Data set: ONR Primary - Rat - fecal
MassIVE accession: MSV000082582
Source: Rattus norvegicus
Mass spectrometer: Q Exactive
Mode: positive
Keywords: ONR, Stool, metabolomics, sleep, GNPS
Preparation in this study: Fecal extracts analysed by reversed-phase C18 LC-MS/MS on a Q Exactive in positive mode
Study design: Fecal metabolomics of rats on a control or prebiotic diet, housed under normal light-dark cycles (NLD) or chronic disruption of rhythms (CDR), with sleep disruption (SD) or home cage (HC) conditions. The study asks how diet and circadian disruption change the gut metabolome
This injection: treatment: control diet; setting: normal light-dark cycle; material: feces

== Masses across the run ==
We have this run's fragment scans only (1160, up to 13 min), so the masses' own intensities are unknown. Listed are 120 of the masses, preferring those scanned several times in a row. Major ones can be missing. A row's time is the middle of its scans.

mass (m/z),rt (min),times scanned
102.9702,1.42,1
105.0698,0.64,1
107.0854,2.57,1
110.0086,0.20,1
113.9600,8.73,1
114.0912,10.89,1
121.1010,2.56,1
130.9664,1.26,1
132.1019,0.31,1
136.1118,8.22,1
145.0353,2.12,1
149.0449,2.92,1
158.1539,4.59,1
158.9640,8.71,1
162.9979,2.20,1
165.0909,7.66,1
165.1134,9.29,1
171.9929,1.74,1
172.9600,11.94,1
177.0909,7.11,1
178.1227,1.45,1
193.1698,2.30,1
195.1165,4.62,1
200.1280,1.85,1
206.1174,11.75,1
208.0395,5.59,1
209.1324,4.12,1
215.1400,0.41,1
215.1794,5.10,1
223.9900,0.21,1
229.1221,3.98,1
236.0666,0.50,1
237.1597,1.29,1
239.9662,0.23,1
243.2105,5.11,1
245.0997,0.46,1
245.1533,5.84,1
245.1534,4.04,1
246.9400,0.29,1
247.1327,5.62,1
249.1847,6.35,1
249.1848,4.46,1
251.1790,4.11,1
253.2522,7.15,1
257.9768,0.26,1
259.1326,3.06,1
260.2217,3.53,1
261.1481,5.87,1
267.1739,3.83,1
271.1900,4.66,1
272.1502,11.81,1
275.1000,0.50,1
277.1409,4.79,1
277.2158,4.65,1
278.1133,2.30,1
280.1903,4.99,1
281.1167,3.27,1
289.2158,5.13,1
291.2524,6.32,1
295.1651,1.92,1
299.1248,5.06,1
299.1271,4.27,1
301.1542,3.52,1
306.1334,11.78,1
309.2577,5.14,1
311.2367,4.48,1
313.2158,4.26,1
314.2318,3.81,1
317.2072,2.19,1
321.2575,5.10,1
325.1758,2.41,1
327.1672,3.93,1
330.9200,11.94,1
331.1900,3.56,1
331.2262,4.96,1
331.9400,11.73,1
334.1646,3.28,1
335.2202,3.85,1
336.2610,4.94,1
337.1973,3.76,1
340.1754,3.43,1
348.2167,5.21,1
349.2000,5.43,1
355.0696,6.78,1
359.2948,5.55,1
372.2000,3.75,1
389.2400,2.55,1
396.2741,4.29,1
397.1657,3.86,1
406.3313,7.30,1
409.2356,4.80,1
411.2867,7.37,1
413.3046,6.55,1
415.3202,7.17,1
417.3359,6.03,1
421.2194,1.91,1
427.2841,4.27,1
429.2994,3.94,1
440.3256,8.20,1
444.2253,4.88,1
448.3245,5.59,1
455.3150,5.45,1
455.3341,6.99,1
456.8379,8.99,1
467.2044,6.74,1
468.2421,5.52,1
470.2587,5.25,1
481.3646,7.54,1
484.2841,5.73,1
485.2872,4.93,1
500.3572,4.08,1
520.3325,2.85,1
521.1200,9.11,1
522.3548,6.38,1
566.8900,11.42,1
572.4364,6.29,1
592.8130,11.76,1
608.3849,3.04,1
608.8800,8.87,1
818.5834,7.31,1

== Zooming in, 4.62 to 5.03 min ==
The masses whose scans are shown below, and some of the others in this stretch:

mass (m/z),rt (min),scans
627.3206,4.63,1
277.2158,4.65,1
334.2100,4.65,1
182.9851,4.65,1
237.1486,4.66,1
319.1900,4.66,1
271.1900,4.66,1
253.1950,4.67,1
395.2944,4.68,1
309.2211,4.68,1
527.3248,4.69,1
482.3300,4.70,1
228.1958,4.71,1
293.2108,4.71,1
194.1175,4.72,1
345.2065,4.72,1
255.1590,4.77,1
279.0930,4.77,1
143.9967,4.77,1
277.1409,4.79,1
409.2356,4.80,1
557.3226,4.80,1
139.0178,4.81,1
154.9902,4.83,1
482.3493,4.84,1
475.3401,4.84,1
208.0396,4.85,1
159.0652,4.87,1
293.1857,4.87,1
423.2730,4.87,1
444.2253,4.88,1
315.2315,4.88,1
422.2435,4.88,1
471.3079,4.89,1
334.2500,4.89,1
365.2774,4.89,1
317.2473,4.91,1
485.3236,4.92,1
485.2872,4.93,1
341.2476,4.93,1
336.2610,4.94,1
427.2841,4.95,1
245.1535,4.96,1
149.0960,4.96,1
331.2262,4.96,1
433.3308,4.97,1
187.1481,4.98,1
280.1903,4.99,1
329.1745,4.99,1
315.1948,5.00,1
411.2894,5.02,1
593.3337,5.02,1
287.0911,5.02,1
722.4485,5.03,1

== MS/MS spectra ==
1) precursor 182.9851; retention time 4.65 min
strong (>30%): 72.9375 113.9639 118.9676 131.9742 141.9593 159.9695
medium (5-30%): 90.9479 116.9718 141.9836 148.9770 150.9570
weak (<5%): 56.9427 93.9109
Likely inorganic or metal-containing ion.

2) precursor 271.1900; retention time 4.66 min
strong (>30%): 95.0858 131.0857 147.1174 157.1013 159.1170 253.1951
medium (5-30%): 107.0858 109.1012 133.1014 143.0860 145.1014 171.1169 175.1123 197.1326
Small ions: 109.1012 C8H13+, 107.0858 C8H11+, 95.0858 C7H11+.

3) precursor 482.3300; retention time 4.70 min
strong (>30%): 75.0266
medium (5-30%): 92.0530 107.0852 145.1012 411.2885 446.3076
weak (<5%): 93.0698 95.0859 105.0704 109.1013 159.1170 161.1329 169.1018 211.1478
[M+H]+ of C27H47NO4S; a weak lead is CSCCNC(=O)CCC(C)C1CCC2C3C(O)C(O)C4CC(O)CCC4(C)C3CCC12C or something close to it. Class: Steroids and steroid derivatives.
Chance of each structure for C27H47NO4S [M+H]+:
  0.41 CSCCNC(=O)CCC(C)C1CCC2C3C(O)C(O)C4CC(O)CCC4(C)C3CCC12C
  0.23 CSCCNC(=O)CCC(C)C1CCC2C3C(O)CC4CC(O)CCC4(C)C3CC(O)C12C
  0.36 other
Peak formulas, by exact mass:
  m/z 75.0266 C3H7S+
  m/z 92.0530 C3H10NS+
  m/z 95.0859 C7H11+
  m/z 105.0704 C8H9+
  m/z 107.0852 C8H11+
  m/z 109.1013 C8H13+
  m/z 145.1012 C11H13+
  m/z 159.1170 C12H15+
  m/z 161.1329 C12H17+
  m/z 211.1478 C16H19+
  m/z 446.3076 C27H44NO2S+ (2 H2O lost)

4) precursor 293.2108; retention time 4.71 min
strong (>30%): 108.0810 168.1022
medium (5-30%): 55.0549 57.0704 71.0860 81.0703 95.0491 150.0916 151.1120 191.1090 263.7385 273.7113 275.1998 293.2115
The ion is C18H29O3+. Much of the strong signal is not assigned to this ion.

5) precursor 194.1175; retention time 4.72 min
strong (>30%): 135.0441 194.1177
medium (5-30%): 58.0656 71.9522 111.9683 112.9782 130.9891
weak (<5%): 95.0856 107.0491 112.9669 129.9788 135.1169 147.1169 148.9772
C11H16NO2+; most likely C11H16NO2 as [M]+. No structure assigned.
Chance of each structure for C11H16NO2 [M]+:
  0.48 (4-carboxyphenyl)methyl-trimethylazanium, C[N+](C)(C)Cc1ccc(C(=O)O)cc1
  0.03 (3-carboxyphenyl)methyl-trimethylazanium, C[N+](C)(C)Cc1cccc(C(=O)O)c1
  0.49 other
Peak formulas, by exact mass:
  m/z 58.0656 C3H8N+ (C8H8O2 lost)
  m/z 107.0491 C7H7O+ (C4H9NO lost)
  m/z 135.0441 C8H7O2+ (C3H9N lost)
  m/z 194.1177 C11H16NO2+ (precursor)

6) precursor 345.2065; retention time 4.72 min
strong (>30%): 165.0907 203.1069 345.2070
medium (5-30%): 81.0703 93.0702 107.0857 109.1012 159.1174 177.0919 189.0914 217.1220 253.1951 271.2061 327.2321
C21H29O4+; most likely C21H28O4 as [M+H]+. No structure assigned.
Chance of each structure for C21H28O4 [M+H]+:
  0.15 CC(=CCCC1(C)C=Cc2c(C)c(O)c(C)c(C)c2O1)CCC(=O)O (in silico)
  0.85 other
Peak formulas, by exact mass:
  m/z 81.0703 C6H9+
  m/z 93.0702 C7H9+
  m/z 107.0857 C8H11+
  m/z 109.1012 C8H13+
  m/z 159.1174 C12H15+ (C9H14O4 lost)
  m/z 165.0907 C10H13O2+ (C11H16O2 lost)
  m/z 177.0919 C11H13O2+ (C10H16O2 lost)
  m/z 189.0914 C12H13O2+ (C9H16O2 lost)
  m/z 203.1069 C13H15O2+ (C8H14O2 lost)
  m/z 217.1220 C14H17O2+ (C7H12O2 lost)
  m/z 253.1951 C19H25+ (C2H4O4 lost)
  m/z 271.2061 C19H27O+ (C2H2O3 lost)
  m/z 345.2070 C21H29O4+ (precursor)

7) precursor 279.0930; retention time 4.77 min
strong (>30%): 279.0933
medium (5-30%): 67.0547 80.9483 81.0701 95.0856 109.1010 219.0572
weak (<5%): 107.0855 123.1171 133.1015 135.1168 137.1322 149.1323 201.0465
The ion is C18H16OP+.

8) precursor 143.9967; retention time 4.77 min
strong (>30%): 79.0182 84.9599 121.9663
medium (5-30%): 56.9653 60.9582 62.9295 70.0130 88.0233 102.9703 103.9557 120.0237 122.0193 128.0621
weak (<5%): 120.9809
Likely inorganic or metal-containing ion. A better scan would help confirm this.

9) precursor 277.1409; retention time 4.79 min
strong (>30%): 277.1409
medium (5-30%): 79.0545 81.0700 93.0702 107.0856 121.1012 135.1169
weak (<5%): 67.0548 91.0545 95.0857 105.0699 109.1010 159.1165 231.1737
C14H22NaO4+; most likely C14H22O4 as [M+Na]+. No structure assigned.
Peak formulas, by exact mass:
  m/z 67.0548 C5H7+
  m/z 79.0545 C6H7+ (C8H15NaO4 lost)
  m/z 81.0700 C6H9+ (C8H13NaO4 lost)
  m/z 91.0545 C7H7+ (C7H15NaO4 lost)
  m/z 93.0702 C7H9+ (C7H13NaO4 lost)
  m/z 95.0857 C7H11+ (C7H11NaO4 lost)
  m/z 105.0699 C8H9+ (C6H13NaO4 lost)
  m/z 107.0856 C8H11+ (C6H11NaO4 lost)
  m/z 109.1010 C8H13+ (C6H9NaO4 lost)
  m/z 121.1012 C9H13+ (C5H9NaO4 lost)
  m/z 135.1169 C10H15+ (C4H7NaO4 lost)
  m/z 159.1165 C12H15+
  m/z 277.1409 C14H22NaO4+ (precursor)

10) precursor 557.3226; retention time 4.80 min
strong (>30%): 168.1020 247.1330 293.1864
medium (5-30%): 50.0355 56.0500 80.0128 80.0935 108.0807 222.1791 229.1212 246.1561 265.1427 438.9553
Small ions: 108.0807 C7H10N+, 80.0128 C4H2NO+, 56.0500 C3H6N+.

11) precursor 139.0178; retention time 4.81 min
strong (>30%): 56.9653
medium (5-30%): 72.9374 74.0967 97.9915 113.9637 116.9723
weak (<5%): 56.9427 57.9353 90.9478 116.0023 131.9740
Likely inorganic or metal-containing ion.

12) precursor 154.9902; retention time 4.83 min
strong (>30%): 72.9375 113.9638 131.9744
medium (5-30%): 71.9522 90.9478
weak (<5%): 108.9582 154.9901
Likely inorganic or metal-containing ion.

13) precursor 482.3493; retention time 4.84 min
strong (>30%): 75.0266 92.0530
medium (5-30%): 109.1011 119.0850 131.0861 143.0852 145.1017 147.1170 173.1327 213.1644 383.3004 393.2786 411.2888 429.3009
Tentative composition C27H48NO6+. The call may need more than this one scan. Much of the strong signal is not assigned to this ion.

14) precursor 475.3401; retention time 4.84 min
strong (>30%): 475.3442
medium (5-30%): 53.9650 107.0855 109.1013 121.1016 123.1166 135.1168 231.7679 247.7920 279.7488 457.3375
Tentative composition C29H47O5+. A better scan would help confirm this.
Peak formulas, by exact mass:
  m/z 107.0855 C8H11+
  m/z 109.1013 C8H13+
  m/z 121.1016 C9H13+
  m/z 123.1166 C9H15+
  m/z 135.1168 C10H15+
  m/z 475.3442 C29H47O5+ (precursor)

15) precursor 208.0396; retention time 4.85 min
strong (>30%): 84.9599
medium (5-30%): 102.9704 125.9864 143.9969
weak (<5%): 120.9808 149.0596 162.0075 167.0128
Likely calcium adduct ion: CaC7H10N3O2+.

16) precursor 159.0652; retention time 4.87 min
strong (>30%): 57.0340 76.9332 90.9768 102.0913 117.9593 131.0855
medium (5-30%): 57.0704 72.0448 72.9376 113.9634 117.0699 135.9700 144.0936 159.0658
Tentative composition C7H11O4+. The call may need more than this one scan.

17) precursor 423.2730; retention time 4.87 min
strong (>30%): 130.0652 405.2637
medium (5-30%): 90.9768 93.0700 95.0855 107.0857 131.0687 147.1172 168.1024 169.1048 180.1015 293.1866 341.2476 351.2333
The ion is C24H39O6+. A better scan would help confirm this. Much of the strong signal is not assigned to this ion.

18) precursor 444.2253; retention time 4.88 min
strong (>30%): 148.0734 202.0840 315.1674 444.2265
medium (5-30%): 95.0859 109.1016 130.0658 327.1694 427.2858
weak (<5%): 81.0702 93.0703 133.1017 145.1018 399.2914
Tentative composition C25H31N3NaO3+. A better scan would help confirm this.
Peak formulas, by exact mass:
  m/z 81.0702 C6H9+
  m/z 93.0703 C7H9+
  m/z 95.0859 C7H11+
  m/z 109.1016 C8H13+
  m/z 130.0658 C9H8N+
  m/z 133.1017 C10H13+
  m/z 145.1018 C11H13+
  m/z 148.0734 C7H11NNaO+
  m/z 202.0840 C10H13NNaO2+
  m/z 315.1674 C16H24N2NaO3+ (C9H7N lost)
  m/z 444.2265 C25H31N3NaO3+ (precursor)

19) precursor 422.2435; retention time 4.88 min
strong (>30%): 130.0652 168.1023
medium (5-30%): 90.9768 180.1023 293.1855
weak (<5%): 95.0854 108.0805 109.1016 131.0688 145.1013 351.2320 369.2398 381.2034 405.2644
C25H32N3O3+; most likely C25H31N3O3 as [M+H]+. No structure assigned.
Peak formulas, by exact mass:
  m/z 130.0652 C9H8N+
  m/z 168.1023 C9H14NO2+
  m/z 180.1023 C10H14NO2+
  m/z 293.1855 C16H25N2O3+ (C9H7N lost)

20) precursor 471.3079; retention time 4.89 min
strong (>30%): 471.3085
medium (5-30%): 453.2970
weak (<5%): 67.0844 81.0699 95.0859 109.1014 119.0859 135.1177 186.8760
Tentative composition C27H44NaO5+.
Chance of each structure for C27H44O5 [M+Na]+:
  0.17 2-Deoxyecdysone, CC(C(O)CCC(C)(C)O)C1CCC2(O)C3=CC(=O)C4CC(O)CCC4(C)C3CCC12C
  0.04 CC(C)CC=CC(C)C1CCC(C2=CC(O)C3(O)CC(O)CCC3(C)C2=O)C1(C)CCO
  0.79 other
Peak formulas, by exact mass:
  m/z 81.0699 C6H9+
  m/z 95.0859 C7H11+
  m/z 109.1014 C8H13+
  m/z 119.0859 C9H11+
  m/z 135.1177 C10H15+
  m/z 453.2970 C27H42NaO4+ (H2O lost)
  m/z 471.3085 C27H44NaO5+ (precursor)

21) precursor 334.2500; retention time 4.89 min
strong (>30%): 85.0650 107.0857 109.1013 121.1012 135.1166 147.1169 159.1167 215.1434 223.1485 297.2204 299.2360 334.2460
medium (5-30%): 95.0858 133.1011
Formula candidates: C17H37NO3P+ 0.60. Top candidate: [M+H]+ of C17H36NO3P. If C17H37NO3P+: fragments: 159.1167 C12H15+, 147.1169 C11H15+, 135.1166 C10H15+, 133.1011 C10H13+, 121.1012 C9H13+, 109.1013 C8H13+, 107.0857 C8H11+, 95.0858 C7H11+.

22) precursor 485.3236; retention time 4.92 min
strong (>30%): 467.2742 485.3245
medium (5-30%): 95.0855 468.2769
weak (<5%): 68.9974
Tentative composition C28H46NaO5+. A better scan would help confirm this.

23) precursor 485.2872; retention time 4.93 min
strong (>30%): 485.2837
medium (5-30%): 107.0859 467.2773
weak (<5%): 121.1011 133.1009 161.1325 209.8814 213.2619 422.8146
Formula candidates: C22H46O9P+ 0.46; C29H41O6+ 0.28; C27H42NaO6+ 0.13. Losses from the precursor: H2O to 467.2773. Small ions: 161.1325 C12H17+, 133.1009 C10H13+, 121.1011 C9H13+, 107.0859 C8H11+.

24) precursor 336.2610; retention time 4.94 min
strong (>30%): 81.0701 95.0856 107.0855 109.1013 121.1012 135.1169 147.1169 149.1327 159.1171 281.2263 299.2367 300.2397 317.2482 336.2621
Tentative composition C21H35O3+. The selected precursor is its M+1 isotope peak.

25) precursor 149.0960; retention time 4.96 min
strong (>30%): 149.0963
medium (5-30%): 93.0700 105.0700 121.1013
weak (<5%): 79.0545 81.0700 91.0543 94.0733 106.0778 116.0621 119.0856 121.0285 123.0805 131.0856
The ion is C10H13O+.
Peak formulas, by exact mass:
  m/z 79.0545 C6H7+ (C4H6O lost)
  m/z 91.0543 C7H7+ (C3H6O lost)
  m/z 93.0700 C7H9+ (C3H4O lost)
  m/z 105.0700 C8H9+ (C2H4O lost)
  m/z 119.0856 C9H11+ (CH2O lost)
  m/z 121.1013 C9H13+ (CO lost)
  m/z 123.0805 C8H11O+ (C2H2 lost)
  m/z 149.0963 C10H13O+ (precursor)

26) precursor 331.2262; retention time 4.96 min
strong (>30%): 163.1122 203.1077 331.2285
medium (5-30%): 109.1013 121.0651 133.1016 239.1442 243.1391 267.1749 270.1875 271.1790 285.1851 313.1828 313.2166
The ion is C21H31O3+.
Peak formulas, by exact mass:
  m/z 109.1013 C8H13+
  m/z 121.0651 C8H9O+
  m/z 133.1016 C10H13+ (C11H18O3 lost)
  m/z 163.1122 C11H15O+ (C10H16O2 lost)
  m/z 203.1077 C13H15O2+ (C8H16O lost)
  m/z 243.1391 C16H19O2+ (C5H12O lost)
  m/z 267.1749 C19H23O+
  m/z 285.1851 C19H25O2+ (C2H6O lost)
  m/z 313.2166 C21H29O2+ (H2O lost)
  m/z 331.2285 C21H31O3+ (precursor)

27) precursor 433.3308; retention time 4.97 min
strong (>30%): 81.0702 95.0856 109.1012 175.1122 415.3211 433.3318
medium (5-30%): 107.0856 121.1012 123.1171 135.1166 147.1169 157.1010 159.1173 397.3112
The ion is C27H45O4+. Class: Steroids and steroid derivatives.
Peak formulas, by exact mass:
  m/z 81.0702 C6H9+
  m/z 95.0856 C7H11+
  m/z 107.0856 C8H11+
  m/z 109.1012 C8H13+
  m/z 121.1012 C9H13+
  m/z 123.1171 C9H15+
  m/z 135.1166 C10H15+
  m/z 147.1169 C11H15+
  m/z 157.1010 C12H13+
  m/z 159.1173 C12H15+
  m/z 175.1122 C12H15O+
  m/z 397.3112 C27H41O2+ (2 H2O lost)
  m/z 415.3211 C27H43O3+ (H2O lost)
  m/z 433.3318 C27H45O4+ (precursor)

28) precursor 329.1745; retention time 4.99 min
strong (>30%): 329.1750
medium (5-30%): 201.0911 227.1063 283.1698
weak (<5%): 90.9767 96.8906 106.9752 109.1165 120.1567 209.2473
C20H25O4+; most likely C20H24O4 as [M+H]+. No structure assigned.
Chance of each structure for C20H24O4 [M+H]+:
  0.19 CC1OC(=O)c2cc3c(cc21)CCC1C(C)(C(=O)O)CCCC31C
  0.05 Cc1c2c(cc3c1CCC1C(C)(C(=O)O)CCCC31C)OC(=O)C2 (in silico)
  0.04 CC1(C(=O)O)CCCC2(C)C3=C(CCC12)C(=O)c1occc1CC3
  0.72 other
Peak formulas, by exact mass:
  m/z 201.0911 C13H13O2+ (C7H12O2 lost)
  m/z 227.1063 C15H15O2+ (C5H10O2 lost)
  m/z 283.1698 C19H23O2+ (CH2O2 lost)
  m/z 329.1750 C20H25O4+ (precursor)

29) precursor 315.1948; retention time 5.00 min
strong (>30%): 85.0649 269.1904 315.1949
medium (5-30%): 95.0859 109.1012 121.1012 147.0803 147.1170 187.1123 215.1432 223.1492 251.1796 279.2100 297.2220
The ion is C20H27O3+.
Chance of each structure:
  0.12 CC(C)c1ccc2c(c1)C(=O)CC1C(C)(C(=O)O)CCCC21C as [M+H]+
  0.09 CC(C)(O)c1ccc2c(c1)C(O)CC1C(C)(C(=O)O)CCCC21C as [M+H-H2O]+
  0.05 12-Oxograndiflorenic acid, C=C1CC23CCC4C(C)(C(=O)O)CCCC4(C)C2=CC(=O)C1C3 as [M+H]+
  0.04 CC(C)c1ccc2c(c1)C(OO)CC1C(C)(C(=O)O)CCCC21C as [M+H-H2O]+
  0.70 other
Peak formulas, by exact mass:
  m/z 85.0649 C5H9O+
  m/z 95.0859 C7H11+
  m/z 109.1012 C8H13+
  m/z 121.1012 C9H13+ (C11H14O3 lost)
  m/z 147.0803 C10H11O+ (C10H16O2 lost)
  m/z 147.1170 C11H15+ (C9H12O3 lost)
  m/z 187.1123 C13H15O+ (C7H12O2 lost)
  m/z 215.1432 C15H19O+ (C5H8O2 lost)
  m/z 223.1492 C17H19+ (C3H8O3 lost)
  m/z 251.1796 C19H23+ (CH2O2 + H2O lost)
  m/z 269.1904 C19H25O+ (CH2O2 lost)
  m/z 315.1949 C20H27O3+ (precursor)

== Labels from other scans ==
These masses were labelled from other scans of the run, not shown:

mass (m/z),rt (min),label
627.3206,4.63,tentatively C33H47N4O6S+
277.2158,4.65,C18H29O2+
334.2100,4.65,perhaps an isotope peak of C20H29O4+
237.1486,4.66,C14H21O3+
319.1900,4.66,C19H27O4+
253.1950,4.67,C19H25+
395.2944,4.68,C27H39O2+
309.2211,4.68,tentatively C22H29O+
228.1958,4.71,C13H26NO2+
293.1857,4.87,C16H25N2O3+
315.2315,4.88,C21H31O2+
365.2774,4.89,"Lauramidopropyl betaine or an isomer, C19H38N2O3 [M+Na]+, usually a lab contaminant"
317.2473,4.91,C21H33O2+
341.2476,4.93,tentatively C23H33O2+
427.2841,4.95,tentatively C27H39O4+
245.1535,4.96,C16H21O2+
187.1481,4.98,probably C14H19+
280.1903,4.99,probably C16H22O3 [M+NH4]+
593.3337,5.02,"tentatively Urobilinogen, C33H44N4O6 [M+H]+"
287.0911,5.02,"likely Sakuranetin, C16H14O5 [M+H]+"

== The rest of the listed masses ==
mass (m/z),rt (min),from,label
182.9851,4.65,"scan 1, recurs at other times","probably an inorganic or metal-containing ion (perhaps background, or a peak's tail)"
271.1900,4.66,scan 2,unknown
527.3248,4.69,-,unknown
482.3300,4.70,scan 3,"tentatively CSCCNC(=O)CCC(C)C1CCC2C3C(O)C(O)C4CC(O)CCC4(C)C3CCC12C or an isomer, C27H47NO4S [M+H]+"
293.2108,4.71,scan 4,probably C18H29O3+ (the spectrum may be mixed)
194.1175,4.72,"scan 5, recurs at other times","probably C11H16NO2 [M]+ (perhaps background, or a peak's tail)"
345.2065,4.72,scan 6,probably C21H28O4 [M+H]+
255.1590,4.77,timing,probably [M+H]+ of the molecule that gives 277.1409 (C14H22O4)
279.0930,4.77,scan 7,probably C18H16OP+
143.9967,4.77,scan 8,probably an inorganic or metal-containing ion
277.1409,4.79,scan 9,probably C14H22O4 [M+Na]+
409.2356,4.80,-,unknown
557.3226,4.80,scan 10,unknown
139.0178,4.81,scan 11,probably an inorganic or metal-containing ion
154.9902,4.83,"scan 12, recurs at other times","probably an inorganic or metal-containing ion (perhaps background, or a peak's tail)"
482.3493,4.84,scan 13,tentatively C27H48NO6+ (the spectrum may be mixed)
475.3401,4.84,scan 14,tentatively C29H47O5+
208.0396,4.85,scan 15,probably a calcium adduct ion
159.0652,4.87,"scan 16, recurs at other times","tentatively C7H11O4+ (perhaps background, or a peak's tail)"
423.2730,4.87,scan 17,probably C24H39O6+ (the spectrum may be mixed)
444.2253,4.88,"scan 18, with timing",probably [M+Na]+ of the molecule that gives 422.2435 (C25H31N3O3)
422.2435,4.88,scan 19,probably C25H31N3O3 [M+H]+
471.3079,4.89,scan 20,tentatively C27H44NaO5+
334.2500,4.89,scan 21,unknown
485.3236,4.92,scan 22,tentatively C28H46NaO5+
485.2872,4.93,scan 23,unknown
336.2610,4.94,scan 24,perhaps an isotope peak of C21H35O3+
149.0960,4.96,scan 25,C10H13O+
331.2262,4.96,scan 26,C21H31O3+
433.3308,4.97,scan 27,C27H45O4+
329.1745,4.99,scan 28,probably C20H24O4 [M+H]+
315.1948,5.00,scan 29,C20H27O3+
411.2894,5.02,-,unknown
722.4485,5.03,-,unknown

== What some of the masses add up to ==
- At 4.79 min, 2 masses probably come from one molecule, C14H22O4: 277.1409 [M+Na]+ and 255.1590 [M+H]+.
- At 4.88 min, 2 masses probably come from one molecule, C25H31N3O3: 422.2435 [M+H]+ and 444.2253 [M+Na]+.